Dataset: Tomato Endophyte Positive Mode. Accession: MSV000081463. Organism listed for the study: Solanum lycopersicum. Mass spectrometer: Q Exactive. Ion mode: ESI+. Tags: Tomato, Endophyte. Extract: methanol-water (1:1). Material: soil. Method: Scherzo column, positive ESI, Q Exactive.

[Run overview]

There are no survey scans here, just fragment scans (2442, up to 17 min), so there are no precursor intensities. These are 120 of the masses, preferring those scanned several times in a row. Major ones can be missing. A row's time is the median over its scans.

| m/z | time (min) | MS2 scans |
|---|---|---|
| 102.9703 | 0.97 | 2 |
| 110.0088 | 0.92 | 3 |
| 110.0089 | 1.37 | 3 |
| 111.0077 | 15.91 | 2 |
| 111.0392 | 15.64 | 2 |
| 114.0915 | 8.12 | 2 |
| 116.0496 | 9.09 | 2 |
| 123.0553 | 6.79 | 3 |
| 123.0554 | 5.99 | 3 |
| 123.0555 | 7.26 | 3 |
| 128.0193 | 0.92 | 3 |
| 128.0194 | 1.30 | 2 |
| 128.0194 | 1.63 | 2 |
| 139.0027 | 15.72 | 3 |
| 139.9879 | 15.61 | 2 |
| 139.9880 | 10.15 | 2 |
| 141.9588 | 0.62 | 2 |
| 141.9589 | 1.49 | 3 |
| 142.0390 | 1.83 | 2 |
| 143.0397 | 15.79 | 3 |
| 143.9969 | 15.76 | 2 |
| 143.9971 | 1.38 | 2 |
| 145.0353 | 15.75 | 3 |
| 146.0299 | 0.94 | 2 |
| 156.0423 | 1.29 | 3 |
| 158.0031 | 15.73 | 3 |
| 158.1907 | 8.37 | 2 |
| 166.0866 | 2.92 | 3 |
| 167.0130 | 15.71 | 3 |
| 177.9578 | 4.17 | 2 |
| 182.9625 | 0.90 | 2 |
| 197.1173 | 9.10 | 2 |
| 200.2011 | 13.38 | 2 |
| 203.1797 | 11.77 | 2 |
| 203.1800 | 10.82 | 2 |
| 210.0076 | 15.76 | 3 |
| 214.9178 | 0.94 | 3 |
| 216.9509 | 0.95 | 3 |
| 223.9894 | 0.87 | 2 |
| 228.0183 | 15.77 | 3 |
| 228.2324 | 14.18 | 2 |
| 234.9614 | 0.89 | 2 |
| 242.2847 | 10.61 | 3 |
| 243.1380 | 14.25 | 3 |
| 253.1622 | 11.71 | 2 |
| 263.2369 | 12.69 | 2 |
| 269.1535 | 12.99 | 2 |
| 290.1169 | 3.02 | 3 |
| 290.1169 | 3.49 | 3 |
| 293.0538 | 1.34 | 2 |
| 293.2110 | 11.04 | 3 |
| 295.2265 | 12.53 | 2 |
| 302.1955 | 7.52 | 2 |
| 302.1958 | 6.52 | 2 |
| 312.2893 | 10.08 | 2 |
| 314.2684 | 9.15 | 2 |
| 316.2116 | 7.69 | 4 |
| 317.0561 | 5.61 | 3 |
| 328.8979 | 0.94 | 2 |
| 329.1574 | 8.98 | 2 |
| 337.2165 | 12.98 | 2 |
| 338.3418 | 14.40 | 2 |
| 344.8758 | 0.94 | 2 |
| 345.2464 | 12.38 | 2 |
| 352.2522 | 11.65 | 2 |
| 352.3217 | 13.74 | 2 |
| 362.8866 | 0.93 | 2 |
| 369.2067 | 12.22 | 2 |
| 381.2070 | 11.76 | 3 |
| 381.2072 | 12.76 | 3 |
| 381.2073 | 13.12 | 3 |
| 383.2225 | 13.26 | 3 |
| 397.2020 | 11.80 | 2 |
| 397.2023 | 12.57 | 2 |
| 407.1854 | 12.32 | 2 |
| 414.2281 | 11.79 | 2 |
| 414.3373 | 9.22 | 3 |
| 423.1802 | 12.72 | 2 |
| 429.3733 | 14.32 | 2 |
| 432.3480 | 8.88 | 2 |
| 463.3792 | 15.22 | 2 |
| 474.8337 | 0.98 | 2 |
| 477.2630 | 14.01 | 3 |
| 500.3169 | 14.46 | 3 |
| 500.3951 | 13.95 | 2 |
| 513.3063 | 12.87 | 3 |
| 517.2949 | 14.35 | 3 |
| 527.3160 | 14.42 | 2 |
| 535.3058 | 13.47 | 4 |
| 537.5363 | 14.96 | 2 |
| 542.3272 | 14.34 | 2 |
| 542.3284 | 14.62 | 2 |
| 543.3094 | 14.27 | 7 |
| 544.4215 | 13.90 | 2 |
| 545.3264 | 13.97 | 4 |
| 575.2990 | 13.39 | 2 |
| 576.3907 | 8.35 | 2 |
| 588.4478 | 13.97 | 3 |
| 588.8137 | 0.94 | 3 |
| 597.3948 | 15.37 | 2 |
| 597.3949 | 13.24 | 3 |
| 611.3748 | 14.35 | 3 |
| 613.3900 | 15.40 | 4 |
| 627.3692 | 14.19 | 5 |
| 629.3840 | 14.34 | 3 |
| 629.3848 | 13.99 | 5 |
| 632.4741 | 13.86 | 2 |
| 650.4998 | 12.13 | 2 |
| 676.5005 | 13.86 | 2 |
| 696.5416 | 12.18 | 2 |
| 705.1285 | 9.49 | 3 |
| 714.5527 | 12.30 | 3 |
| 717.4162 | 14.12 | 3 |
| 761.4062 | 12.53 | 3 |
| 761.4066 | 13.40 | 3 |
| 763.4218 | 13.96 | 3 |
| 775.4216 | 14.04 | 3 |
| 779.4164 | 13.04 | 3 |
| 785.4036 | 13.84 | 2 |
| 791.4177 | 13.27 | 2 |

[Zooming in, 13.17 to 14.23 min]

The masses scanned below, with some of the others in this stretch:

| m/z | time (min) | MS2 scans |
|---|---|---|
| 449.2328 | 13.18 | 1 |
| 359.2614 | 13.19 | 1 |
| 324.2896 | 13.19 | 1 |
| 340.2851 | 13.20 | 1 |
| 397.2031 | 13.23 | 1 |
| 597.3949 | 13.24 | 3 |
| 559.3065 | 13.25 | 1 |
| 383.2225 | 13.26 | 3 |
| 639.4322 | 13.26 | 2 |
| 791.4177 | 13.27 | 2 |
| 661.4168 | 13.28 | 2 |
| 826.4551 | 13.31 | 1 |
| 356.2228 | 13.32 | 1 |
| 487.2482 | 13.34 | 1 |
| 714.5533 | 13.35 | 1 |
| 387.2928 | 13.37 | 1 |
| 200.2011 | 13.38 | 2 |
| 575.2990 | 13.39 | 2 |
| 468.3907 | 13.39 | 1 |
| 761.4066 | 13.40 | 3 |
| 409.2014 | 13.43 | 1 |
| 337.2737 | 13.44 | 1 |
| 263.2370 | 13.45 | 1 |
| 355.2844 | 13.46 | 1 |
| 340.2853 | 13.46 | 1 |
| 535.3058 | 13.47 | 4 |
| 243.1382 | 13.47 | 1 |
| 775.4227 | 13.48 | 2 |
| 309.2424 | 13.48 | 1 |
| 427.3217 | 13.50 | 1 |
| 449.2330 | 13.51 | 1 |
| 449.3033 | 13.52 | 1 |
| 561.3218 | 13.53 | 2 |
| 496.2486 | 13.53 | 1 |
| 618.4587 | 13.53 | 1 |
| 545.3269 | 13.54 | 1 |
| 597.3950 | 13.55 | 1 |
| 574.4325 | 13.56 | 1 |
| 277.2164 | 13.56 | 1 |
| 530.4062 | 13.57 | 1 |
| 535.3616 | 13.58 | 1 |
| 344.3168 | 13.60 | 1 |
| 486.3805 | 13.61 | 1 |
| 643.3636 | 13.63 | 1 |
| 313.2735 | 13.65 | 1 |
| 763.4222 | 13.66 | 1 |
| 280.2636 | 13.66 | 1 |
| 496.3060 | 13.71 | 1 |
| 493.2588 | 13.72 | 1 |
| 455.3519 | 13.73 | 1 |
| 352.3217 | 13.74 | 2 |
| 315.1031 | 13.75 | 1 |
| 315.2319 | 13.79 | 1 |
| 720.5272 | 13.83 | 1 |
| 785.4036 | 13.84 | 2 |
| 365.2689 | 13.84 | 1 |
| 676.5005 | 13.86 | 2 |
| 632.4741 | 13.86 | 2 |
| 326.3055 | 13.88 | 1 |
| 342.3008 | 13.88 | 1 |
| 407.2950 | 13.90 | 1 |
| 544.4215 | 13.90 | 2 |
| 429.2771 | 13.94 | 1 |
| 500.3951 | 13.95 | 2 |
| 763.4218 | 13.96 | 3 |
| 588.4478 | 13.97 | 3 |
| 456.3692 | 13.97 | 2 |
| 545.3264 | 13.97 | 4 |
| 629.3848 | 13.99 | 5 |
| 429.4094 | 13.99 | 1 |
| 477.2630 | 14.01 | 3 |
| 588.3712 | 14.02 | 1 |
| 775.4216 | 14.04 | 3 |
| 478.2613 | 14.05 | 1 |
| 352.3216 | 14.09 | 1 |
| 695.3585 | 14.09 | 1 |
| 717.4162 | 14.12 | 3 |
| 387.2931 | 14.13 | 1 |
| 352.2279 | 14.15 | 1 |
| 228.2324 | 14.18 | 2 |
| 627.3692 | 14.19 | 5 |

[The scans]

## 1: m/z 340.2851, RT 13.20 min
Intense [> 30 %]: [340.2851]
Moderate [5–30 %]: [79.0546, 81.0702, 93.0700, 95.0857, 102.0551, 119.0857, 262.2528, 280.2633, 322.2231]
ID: Composition C20H38NO3+; not identified further.
Peak assignments: 340.2851 C20H38NO3+ precursor; 280.2633 C18H34NO+ loss of C2H4O2; 262.2528 C18H32N+ loss of C2H6O3; 119.0857 C9H11+; 102.0551 C4H8NO2+; 95.0857 C7H11+; 93.0700 C7H9+; 81.0702 C6H9+; 79.0546 C6H7+

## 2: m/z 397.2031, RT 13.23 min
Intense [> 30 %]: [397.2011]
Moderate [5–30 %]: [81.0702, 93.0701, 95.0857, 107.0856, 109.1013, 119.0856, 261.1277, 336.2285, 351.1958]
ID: Ranked ion formulas (unconfirmed): C24H29O5+, score 0.60. Assuming C24H29O5+: assigned ions: 351.1958 C23H27O3+, 261.1277 C19H17O+, 119.0856 C9H11+, 109.1013 C8H13+, 107.0856 C8H11+, 95.0857 C7H11+, 93.0701 C7H9+, 81.0702 C6H9+. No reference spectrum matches. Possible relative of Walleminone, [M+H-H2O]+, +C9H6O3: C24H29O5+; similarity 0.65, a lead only.

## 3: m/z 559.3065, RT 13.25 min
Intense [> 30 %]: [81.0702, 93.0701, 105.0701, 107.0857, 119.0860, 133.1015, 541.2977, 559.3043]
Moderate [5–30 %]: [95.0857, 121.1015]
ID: Tentative composition C35H43O6+.
Peak assignments: 559.3043 C35H43O6+ precursor; 541.2977 C35H41O5+ loss of H2O; 133.1015 C10H13+; 121.1015 C9H13+; 119.0860 C9H11+; 107.0857 C8H11+; 105.0701 C8H9+; 95.0857 C7H11+; 93.0701 C7H9+; 81.0702 C6H9+

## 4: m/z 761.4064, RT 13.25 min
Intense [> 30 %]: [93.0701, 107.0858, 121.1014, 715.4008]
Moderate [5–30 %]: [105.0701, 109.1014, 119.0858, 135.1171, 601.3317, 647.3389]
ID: Neutral losses: CH2O2 to 715.4008. Small ions: 135.1171 C10H15+, 121.1014 C9H13+, 119.0858 C9H11+, 109.1014 C8H13+, 107.0858 C8H11+, 105.0701 C8H9+, 93.0701 C7H9+. No formula scored well. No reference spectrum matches.

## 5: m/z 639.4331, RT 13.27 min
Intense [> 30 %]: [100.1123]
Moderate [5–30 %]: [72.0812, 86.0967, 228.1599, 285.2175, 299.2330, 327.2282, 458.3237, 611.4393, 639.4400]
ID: Likely formula C33H58N4O8 ([M+H]+, ion C33H59N4O8+). Class: Peptidomimetics.
Peak assignments: 639.4400 C33H59N4O8+ precursor; 611.4393 C32H59N4O7+ loss of CO; 458.3237 C23H44N3O6+; 327.2282 C17H31N2O4+; 299.2330 C16H31N2O3+; 285.2175 C15H29N2O3+; 228.1599 C12H22NO3+; 100.1123 C6H14N+; 86.0967 C5H12N+; 72.0812 C4H10N+

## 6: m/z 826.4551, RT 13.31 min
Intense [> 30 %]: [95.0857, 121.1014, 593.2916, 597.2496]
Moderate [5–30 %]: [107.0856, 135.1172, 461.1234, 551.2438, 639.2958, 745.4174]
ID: Small ions: 135.1172 C10H15+, 121.1014 C9H13+, 107.0856 C8H11+, 95.0857 C7H11+. No formula scored well. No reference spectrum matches.

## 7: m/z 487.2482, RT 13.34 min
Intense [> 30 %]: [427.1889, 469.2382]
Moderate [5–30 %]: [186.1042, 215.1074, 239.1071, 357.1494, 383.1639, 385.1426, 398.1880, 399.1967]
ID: Tentative composition C31H35O5+.
Peak assignments: 469.2382 C31H33O4+ loss of H2O; 427.1889 C28H27O4+ loss of C3H8O; 399.1967 C27H27O3+ loss of C4H8O2; 398.1880 C27H26O3+•; 385.1426 C25H21O4+; 383.1639 C26H23O3+; 357.1494 C24H21O3+; 239.1071 C16H15O2+; 215.1074 C14H15O2+; 186.1042 C13H14O+•

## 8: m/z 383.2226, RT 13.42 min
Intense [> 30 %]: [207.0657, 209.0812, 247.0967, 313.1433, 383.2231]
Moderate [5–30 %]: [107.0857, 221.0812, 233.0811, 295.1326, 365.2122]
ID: The ion is best explained as C24H31O4+.
Peak assignments: 383.2231 C24H31O4+ precursor; 365.2122 C24H29O3+ loss of H2O; 313.1433 C19H21O4+ loss of C5H10; 295.1326 C19H19O3+ loss of C5H12O; 247.0967 C14H15O4+; 233.0811 C13H13O4+; 221.0812 C12H13O4+; 209.0812 C11H13O4+; 207.0657 C11H11O4+; 107.0857 C8H11+

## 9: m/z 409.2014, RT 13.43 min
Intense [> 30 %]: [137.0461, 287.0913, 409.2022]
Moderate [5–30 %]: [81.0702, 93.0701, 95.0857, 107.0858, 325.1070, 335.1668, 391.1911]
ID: Composition C25H29O5+; not identified further.
Peak assignments: 409.2022 C25H29O5+ precursor; 391.1911 C25H27O4+ loss of H2O; 325.1070 C19H17O5+ loss of C6H12; 287.0913 C16H15O5+; 107.0858 C8H11+; 95.0857 C7H11+; 93.0701 C7H9+; 81.0702 C6H9+

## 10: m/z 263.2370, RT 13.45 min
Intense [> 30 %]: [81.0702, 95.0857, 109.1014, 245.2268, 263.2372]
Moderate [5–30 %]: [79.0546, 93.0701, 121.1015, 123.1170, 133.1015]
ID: Composition C18H31O+; not identified further.
Peak assignments: 263.2372 C18H31O+ precursor; 245.2268 C18H29+ loss of H2O; 133.1015 C10H13+; 123.1170 C9H15+; 121.1015 C9H13+; 109.1014 C8H13+; 95.0857 C7H11+; 93.0701 C7H9+; 81.0702 C6H9+; 79.0546 C6H7+

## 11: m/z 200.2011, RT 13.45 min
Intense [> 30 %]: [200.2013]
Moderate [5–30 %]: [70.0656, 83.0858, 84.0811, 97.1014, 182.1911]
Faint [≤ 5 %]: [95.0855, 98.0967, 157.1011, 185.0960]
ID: Likely formula C12H25NO ([M+H]+, ion C12H26NO+).
Peak assignments: 200.2013 C12H26NO+ precursor; 182.1911 C12H24N+ loss of H2O; 98.0967 C6H12N+; 97.1014 C7H13+; 95.0855 C7H11+; 84.0811 C5H10N+; 83.0858 C6H11+; 70.0656 C4H8N+

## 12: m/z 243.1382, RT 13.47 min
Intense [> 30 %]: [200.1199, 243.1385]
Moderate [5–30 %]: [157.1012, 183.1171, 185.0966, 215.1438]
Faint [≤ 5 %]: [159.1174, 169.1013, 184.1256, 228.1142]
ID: Composition C16H19O2+; not identified further.
Peak assignments: 243.1385 C16H19O2+ precursor; 215.1438 C15H19O+ loss of CO; 200.1199 C14H16O+•; 185.0966 C13H13O+ loss of C3H6O; 183.1171 C14H15+ loss of C2H4O2; 169.1013 C13H13+ loss of C3H6O2; 159.1174 C12H15+ loss of C4H4O2; 157.1012 C12H13+ loss of C4H6O2

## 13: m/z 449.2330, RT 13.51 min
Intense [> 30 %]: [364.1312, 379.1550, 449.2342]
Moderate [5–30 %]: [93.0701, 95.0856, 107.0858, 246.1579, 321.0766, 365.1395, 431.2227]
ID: Formula only (level 4): ion C28H33O5+; adduct uncertain.
Peak assignments: 449.2342 C28H33O5+ precursor; 431.2227 C28H31O4+ loss of H2O; 379.1550 C23H23O5+ loss of C5H10; 365.1395 C22H21O5+ loss of C6H12; 364.1312 C22H20O5+•; 321.0766 C19H13O5+; 107.0858 C8H11+; 95.0856 C7H11+; 93.0701 C7H9+

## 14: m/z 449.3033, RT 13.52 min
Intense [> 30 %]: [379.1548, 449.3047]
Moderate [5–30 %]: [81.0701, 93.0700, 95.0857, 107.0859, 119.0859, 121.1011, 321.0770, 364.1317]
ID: Composition C28H42NaO3+; not identified further. This ion alone may not settle the call.

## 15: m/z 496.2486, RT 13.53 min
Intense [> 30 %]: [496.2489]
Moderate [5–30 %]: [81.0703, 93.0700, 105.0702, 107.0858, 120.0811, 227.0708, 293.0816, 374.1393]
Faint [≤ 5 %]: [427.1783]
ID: Ranked ion formulas (unconfirmed): C32H34NO4+, score 0.62. Top candidate: [M+H]+ of C32H33NO4. Assuming C32H34NO4+: assigned ions: 374.1393 C23H20NO4+, 293.0816 C18H13O4+, 227.0708 C14H11O3+, 120.0811 C8H10N+, 107.0858 C8H11+, 105.0702 C8H9+, 93.0700 C7H9+, 81.0703 C6H9+. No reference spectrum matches.

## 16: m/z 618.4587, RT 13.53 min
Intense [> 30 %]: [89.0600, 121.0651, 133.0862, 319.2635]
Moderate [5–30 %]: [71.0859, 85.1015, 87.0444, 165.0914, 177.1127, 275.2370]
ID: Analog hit: Nonoxynol-9 | CCCCCCCCCc1ccc(OCCOCCOCCOCCOCCOCCOCCOCCOCCO)cc1 | [M+NH4]+ | delta -15.9949 | -O. Ion C33H64NO9+, neutral C33H60O9. Likely change: one oxygen fewer (a deoxy form). The formula is firmer than the structure.
Peak assignments: 319.2635 C21H35O2+; 275.2370 C19H31O+; 165.0914 C10H13O2+; 121.0651 C8H9O+; 87.0444 C4H7O2+; 85.1015 C6H13+; 71.0859 C5H11+

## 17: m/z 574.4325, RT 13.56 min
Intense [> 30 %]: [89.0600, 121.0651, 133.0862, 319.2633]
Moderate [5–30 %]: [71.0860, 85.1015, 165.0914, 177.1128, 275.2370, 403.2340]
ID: Likely formula C31H56O8 ([M+NH4]+, ion C31H60NO8+).
Peak assignments: 403.2340 C20H35O8+; 275.2370 C19H31O+; 165.0914 C10H13O2+; 121.0651 C8H9O+; 85.1015 C6H13+; 71.0860 C5H11+
Chance of each structure for C31H56O8 [M+NH4]+: 15% CCCCCCCCCCCc1ccc(OCCOCCOCCOCCOCCOCCOCCO)cc1 (in silico); 85% something else

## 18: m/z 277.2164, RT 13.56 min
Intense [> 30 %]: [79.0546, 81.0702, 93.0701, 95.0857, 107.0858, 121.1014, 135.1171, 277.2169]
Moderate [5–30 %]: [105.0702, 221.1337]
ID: Composition C18H29O2+; not identified further.
Peak assignments: 277.2169 C18H29O2+ precursor; 135.1171 C10H15+; 121.1014 C9H13+; 107.0858 C8H11+; 105.0702 C8H9+; 95.0857 C7H11+; 93.0701 C7H9+; 81.0702 C6H9+; 79.0546 C6H7+

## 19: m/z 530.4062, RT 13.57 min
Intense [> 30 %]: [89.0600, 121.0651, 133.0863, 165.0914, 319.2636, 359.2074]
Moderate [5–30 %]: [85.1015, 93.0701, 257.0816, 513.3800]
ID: Likely formula C29H52O7 ([M+NH4]+, ion C29H56NO7+).
Peak assignments: 513.3800 C29H53O7+ loss of NH3; 359.2074 C18H31O7+; 165.0914 C10H13O2+; 121.0651 C8H9O+; 93.0701 C7H9+; 85.1015 C6H13+

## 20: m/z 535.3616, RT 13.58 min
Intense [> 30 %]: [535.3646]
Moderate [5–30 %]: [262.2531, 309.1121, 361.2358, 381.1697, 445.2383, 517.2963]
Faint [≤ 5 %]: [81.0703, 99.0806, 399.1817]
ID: Elutes with scan 19, and the two masses fit one molecule, C29H52O7, as [M+NH4]+ there and [M+Na]+ here. So this ion is probably C29H52NaO7+.

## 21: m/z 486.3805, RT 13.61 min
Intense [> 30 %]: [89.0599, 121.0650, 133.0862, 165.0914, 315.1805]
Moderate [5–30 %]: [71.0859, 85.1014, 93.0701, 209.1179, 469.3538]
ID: Likely formula C27H48O6 ([M+NH4]+, ion C27H52NO6+).
Peak assignments: 469.3538 C27H49O6+ loss of NH3; 315.1805 C16H27O6+; 209.1179 C12H17O3+; 165.0914 C10H13O2+; 121.0650 C8H9O+; 93.0701 C7H9+; 85.1014 C6H13+; 71.0859 C5H11+

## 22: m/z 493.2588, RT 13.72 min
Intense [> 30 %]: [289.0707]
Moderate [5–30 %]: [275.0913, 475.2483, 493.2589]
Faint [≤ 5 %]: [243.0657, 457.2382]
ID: Tentative composition C30H37O6+.
Peak assignments: 493.2589 C30H37O6+ precursor; 475.2483 C30H35O5+ loss of H2O; 457.2382 C30H33O4+ loss of 2 H2O; 289.0707 C15H13O6+; 275.0913 C15H15O5+; 243.0657 C14H11O4+

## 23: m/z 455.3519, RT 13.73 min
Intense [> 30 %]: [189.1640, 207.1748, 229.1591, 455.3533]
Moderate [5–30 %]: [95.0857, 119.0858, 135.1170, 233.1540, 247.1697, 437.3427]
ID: Composition C30H47O3+; not identified further. Class: Prenol lipids.
Peak assignments: 455.3533 C30H47O3+ precursor; 437.3427 C30H45O2+ loss of H2O; 247.1697 C16H23O2+; 233.1540 C15H21O2+; 229.1591 C16H21O+; 207.1748 C14H23O+; 189.1640 C14H21+; 135.1170 C10H15+; 119.0858 C9H11+; 95.0857 C7H11+

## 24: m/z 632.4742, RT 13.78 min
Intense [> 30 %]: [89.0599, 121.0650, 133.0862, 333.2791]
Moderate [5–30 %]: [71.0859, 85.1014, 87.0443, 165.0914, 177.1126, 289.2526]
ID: Level 3: related to the [M+NH4]+ ion of Nonoxynol-9, CCCCCCCCCc1ccc(OCCOCCOCCOCCOCCOCCOCCOCCOCCO)cc1, with +CH2 -O (-1.9793 Da). That gives C34H62O9 ([M+NH4]+). The scaffold is a hypothesis.
Peak assignments: 333.2791 C22H37O2+; 289.2526 C20H33O+; 165.0914 C10H13O2+; 121.0650 C8H9O+; 87.0443 C4H7O2+; 85.1014 C6H13+; 71.0859 C5H11+

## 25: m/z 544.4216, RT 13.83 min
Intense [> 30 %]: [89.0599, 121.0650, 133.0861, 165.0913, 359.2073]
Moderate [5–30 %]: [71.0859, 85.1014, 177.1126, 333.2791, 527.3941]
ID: Likely formula C30H54O7 ([M+NH4]+, ion C30H58NO7+). Class: Benzene and substituted derivatives.
Peak assignments: 527.3941 C30H55O7+ loss of NH3; 359.2073 C18H31O7+; 165.0913 C10H13O2+; 121.0650 C8H9O+; 85.1014 C6H13+; 71.0859 C5H11+

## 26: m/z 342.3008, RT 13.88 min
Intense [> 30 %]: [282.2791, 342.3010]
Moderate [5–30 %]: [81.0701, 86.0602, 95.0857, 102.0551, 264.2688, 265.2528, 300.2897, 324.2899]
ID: Composition C20H40NO3+; not identified further.
Peak assignments: 342.3010 C20H40NO3+ precursor; 324.2899 C20H38NO2+ loss of H2O; 300.2897 C18H38NO2+ loss of C2H2O; 282.2791 C18H36NO+ loss of C2H4O2; 265.2528 C18H33O+ loss of C2H7NO2; 264.2688 C18H34N+ loss of C2H6O3; 102.0551 C4H8NO2+; 95.0857 C7H11+; 86.0602 C4H8NO+; 81.0701 C6H9+

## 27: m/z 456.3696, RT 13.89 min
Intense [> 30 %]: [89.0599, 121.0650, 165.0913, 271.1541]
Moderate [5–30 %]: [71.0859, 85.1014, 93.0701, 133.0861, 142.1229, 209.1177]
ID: Likely formula C26H46O5 ([M+NH4]+, ion C26H50NO5+).
Peak assignments: 271.1541 C14H23O5+; 209.1177 C12H17O3+; 165.0913 C10H13O2+; 121.0650 C8H9O+; 93.0701 C7H9+; 85.1014 C6H13+; 71.0859 C5H11+

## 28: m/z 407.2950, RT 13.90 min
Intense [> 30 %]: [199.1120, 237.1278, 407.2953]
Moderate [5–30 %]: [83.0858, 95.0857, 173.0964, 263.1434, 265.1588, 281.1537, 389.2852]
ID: Composition C28H39O2+; not identified further.
Peak assignments: 407.2953 C28H39O2+ precursor; 389.2852 C28H37O+ loss of H2O; 281.1537 C19H21O2+; 265.1588 C19H21O+; 263.1434 C19H19O+; 237.1278 C17H17O+; 199.1120 C14H15O+; 173.0964 C12H13O+; 95.0857 C7H11+; 83.0858 C6H11+

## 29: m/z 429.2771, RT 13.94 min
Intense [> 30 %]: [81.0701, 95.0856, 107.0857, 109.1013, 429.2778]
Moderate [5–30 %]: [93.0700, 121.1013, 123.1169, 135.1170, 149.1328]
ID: Tentative composition C28H38NaO2+. This ion alone may not settle the call.
Peak assignments: 429.2778 C28H38NaO2+ precursor; 149.1328 C11H17+; 135.1170 C10H15+; 123.1169 C9H15+; 121.1013 C9H13+; 109.1013 C8H13+; 107.0857 C8H11+; 95.0856 C7H11+; 93.0700 C7H9+; 81.0701 C6H9+

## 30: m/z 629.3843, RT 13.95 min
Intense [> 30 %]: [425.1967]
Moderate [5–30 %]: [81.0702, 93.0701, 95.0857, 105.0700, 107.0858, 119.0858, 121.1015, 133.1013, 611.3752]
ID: Ion C40H53O6+; neutral C40H52O6, RDBE 15; structure open.
Peak assignments: 611.3752 C40H51O5+ loss of H2O; 425.1967 C25H29O6+; 133.1013 C10H13+; 121.1015 C9H13+; 119.0858 C9H11+; 107.0858 C8H11+; 105.0700 C8H9+; 95.0857 C7H11+; 93.0701 C7H9+; 81.0702 C6H9+

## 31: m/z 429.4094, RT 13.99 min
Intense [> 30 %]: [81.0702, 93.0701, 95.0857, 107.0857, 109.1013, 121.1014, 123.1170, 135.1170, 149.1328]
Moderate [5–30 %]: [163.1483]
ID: Likely formula C30H52O ([M+H]+, ion C30H53O+).
Peak assignments: 163.1483 C12H19+; 149.1328 C11H17+; 135.1170 C10H15+; 123.1170 C9H15+; 121.1014 C9H13+; 109.1013 C8H13+; 107.0857 C8H11+; 95.0857 C7H11+; 93.0701 C7H9+; 81.0702 C6H9+
Chance of each structure for C30H52O [M+H]+: 11% Diplopterol, CC(C)(O)C1CCC2(C)C1CCC1(C)C2CCC2C3(C)CCCC(C)(C)C3CCC21C; 5% Ambrein, C=C1CCCC(C)(C)C1CCC(C)=CCCC1C(C)(O)CCC2C(C)(C)CCCC21C; 5% moretan-29-ol, CC(CO)C1CCC2(C)C1CCC1(C)C2CCC2C3(C)CCCC(C)(C)C3CCC21C; 79% something else

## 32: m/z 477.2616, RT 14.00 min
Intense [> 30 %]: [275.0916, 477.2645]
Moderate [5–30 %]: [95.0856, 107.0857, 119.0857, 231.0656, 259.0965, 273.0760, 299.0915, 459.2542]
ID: Tentative composition C23H42O8P+. This ion alone may not settle the call.

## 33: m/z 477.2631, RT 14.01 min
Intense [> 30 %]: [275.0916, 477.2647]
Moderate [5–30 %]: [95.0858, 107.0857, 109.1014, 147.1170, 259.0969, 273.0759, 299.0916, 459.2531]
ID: Precursor ion composition C30H37O5+; no structure assigned.
Peak assignments: 477.2647 C30H37O5+ precursor; 459.2531 C30H35O4+ loss of H2O; 299.0916 C17H15O5+; 275.0916 C15H15O5+; 273.0759 C15H13O5+; 259.0969 C15H15O4+; 147.1170 C11H15+; 109.1014 C8H13+; 107.0857 C8H11+; 95.0858 C7H11+

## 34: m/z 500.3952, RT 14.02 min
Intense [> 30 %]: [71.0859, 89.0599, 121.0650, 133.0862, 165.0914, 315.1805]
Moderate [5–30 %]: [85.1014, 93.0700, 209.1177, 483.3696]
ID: Composition C28H54NO6+; not identified further. Class: Benzene and substituted derivatives.
Peak assignments: 483.3696 C28H51O6+ loss of NH3; 315.1805 C16H27O6+; 209.1177 C12H17O3+; 165.0914 C10H13O2+; 121.0650 C8H9O+; 93.0700 C7H9+; 85.1014 C6H13+; 71.0859 C5H11+

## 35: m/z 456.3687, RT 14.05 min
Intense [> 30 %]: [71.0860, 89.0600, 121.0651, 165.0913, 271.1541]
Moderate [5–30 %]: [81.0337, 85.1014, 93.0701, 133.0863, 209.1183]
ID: Likely formula C26H46O5 ([M+NH4]+, ion C26H50NO5+).
Peak assignments: 271.1541 C14H23O5+; 209.1183 C12H17O3+; 165.0913 C10H13O2+; 121.0651 C8H9O+; 93.0701 C7H9+; 85.1014 C6H13+; 81.0337 C5H5O+; 71.0860 C5H11+

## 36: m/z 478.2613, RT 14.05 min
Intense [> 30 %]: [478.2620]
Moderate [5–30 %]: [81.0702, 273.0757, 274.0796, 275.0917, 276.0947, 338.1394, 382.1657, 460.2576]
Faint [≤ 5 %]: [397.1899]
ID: Small ions: 81.0702 C6H9+. No formula scored well. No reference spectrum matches.

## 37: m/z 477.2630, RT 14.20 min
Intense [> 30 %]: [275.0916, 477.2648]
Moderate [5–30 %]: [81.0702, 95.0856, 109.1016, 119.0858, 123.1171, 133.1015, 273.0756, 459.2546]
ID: Precursor ion composition C30H37O5+; no structure assigned.
Peak assignments: 477.2648 C30H37O5+ precursor; 459.2546 C30H35O4+ loss of H2O; 275.0916 C15H15O5+; 273.0756 C15H13O5+; 133.1015 C10H13+; 123.1171 C9H15+; 119.0858 C9H11+; 109.1016 C8H13+; 95.0856 C7H11+; 81.0702 C6H9+

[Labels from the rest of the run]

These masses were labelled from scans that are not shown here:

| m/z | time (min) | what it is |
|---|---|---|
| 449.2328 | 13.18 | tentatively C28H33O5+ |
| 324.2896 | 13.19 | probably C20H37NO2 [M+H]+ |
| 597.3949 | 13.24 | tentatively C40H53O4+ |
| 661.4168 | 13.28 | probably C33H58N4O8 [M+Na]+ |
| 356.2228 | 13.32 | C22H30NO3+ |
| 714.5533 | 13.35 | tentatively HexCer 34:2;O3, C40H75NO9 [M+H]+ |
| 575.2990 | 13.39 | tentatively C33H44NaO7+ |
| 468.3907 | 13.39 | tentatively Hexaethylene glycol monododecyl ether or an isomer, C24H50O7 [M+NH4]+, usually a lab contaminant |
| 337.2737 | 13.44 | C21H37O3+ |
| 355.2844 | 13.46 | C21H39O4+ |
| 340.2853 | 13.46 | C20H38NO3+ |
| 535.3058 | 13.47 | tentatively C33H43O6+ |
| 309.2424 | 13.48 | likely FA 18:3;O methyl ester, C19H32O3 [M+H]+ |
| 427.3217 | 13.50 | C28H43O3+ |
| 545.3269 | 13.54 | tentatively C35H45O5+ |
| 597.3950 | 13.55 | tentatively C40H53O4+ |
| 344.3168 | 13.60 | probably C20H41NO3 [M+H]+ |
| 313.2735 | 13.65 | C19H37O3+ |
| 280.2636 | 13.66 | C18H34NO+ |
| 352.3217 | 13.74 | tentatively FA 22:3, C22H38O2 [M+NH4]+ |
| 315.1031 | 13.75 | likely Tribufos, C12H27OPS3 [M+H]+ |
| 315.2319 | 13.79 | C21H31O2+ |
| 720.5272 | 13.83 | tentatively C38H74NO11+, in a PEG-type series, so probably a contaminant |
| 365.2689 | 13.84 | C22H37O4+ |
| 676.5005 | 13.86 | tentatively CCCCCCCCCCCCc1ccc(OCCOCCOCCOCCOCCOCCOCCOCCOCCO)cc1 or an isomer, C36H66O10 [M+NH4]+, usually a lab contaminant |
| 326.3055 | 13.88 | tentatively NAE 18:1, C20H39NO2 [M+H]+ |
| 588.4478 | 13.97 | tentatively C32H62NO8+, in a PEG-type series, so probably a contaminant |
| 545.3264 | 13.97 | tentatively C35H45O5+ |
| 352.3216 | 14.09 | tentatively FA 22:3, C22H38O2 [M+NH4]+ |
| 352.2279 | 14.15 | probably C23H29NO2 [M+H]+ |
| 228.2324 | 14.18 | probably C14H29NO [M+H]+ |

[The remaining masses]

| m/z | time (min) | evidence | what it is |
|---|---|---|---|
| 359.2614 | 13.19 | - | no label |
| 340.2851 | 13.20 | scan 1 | C20H38NO3+ |
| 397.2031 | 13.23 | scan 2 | no label |
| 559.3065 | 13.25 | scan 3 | tentatively C35H43O6+ |
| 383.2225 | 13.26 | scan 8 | C24H31O4+ |
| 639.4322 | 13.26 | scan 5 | probably C33H58N4O8 [M+H]+ |
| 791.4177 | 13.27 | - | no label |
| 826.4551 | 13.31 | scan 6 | no label |
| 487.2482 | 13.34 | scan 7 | tentatively C31H35O5+ |
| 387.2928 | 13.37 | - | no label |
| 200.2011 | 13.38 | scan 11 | probably C12H25NO [M+H]+ |
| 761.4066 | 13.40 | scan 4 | no label |
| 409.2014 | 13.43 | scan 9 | C25H29O5+ |
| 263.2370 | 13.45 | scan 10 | C18H31O+ |
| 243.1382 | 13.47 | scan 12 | C16H19O2+ |
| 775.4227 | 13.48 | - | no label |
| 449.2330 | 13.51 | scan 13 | C28H33O5+ |
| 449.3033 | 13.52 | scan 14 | probably C28H42NaO3+ |
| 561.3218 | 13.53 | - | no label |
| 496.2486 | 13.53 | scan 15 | no label |
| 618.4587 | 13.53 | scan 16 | probably C33H60O9 [M+NH4]+ |
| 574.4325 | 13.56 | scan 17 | probably C31H56O8 [M+NH4]+ |
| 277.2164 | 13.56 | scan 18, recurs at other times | C18H29O2+ (perhaps background, or a peak's tail) |
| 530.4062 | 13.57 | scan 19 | probably C29H52O7 [M+NH4]+ |
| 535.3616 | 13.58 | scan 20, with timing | probably [M+Na]+ of the molecule that gives 530.4062 (C29H52O7) |
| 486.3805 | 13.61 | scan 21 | probably C27H48O6 [M+NH4]+ |
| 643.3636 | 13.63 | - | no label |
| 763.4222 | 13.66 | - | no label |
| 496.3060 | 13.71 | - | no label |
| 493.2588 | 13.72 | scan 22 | tentatively C30H37O6+ |
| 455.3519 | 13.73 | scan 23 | C30H47O3+ |
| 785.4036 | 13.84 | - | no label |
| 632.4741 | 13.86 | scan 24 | probably C34H62O9 [M+NH4]+, in a PEG-type series, so probably a contaminant |
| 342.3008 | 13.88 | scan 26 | C20H40NO3+ |
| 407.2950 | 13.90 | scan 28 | C28H39O2+ |
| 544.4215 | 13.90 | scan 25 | probably C30H54O7 [M+NH4]+, in a PEG-type series, so probably a contaminant |
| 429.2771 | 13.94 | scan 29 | tentatively C28H38NaO2+ |
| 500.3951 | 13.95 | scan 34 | C28H54NO6+, in a PEG-type series, so probably a contaminant |
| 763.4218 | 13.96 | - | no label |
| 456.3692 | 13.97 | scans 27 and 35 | probably C26H46O5 [M+NH4]+, in a PEG-type series, so probably a contaminant |
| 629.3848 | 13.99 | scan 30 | C40H53O6+ |
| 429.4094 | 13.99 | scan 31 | probably C30H52O [M+H]+ |
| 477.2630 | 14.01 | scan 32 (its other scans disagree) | tentatively C23H42O8P+ |
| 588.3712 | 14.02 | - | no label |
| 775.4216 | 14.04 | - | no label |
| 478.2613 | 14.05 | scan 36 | no label |
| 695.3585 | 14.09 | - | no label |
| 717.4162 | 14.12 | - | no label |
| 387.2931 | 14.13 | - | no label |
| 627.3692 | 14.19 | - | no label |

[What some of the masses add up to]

- At 13.57 min, 2 masses probably come from one molecule, C29H52O7: 530.4062 [M+NH4]+ and 535.3616 [M+Na]+.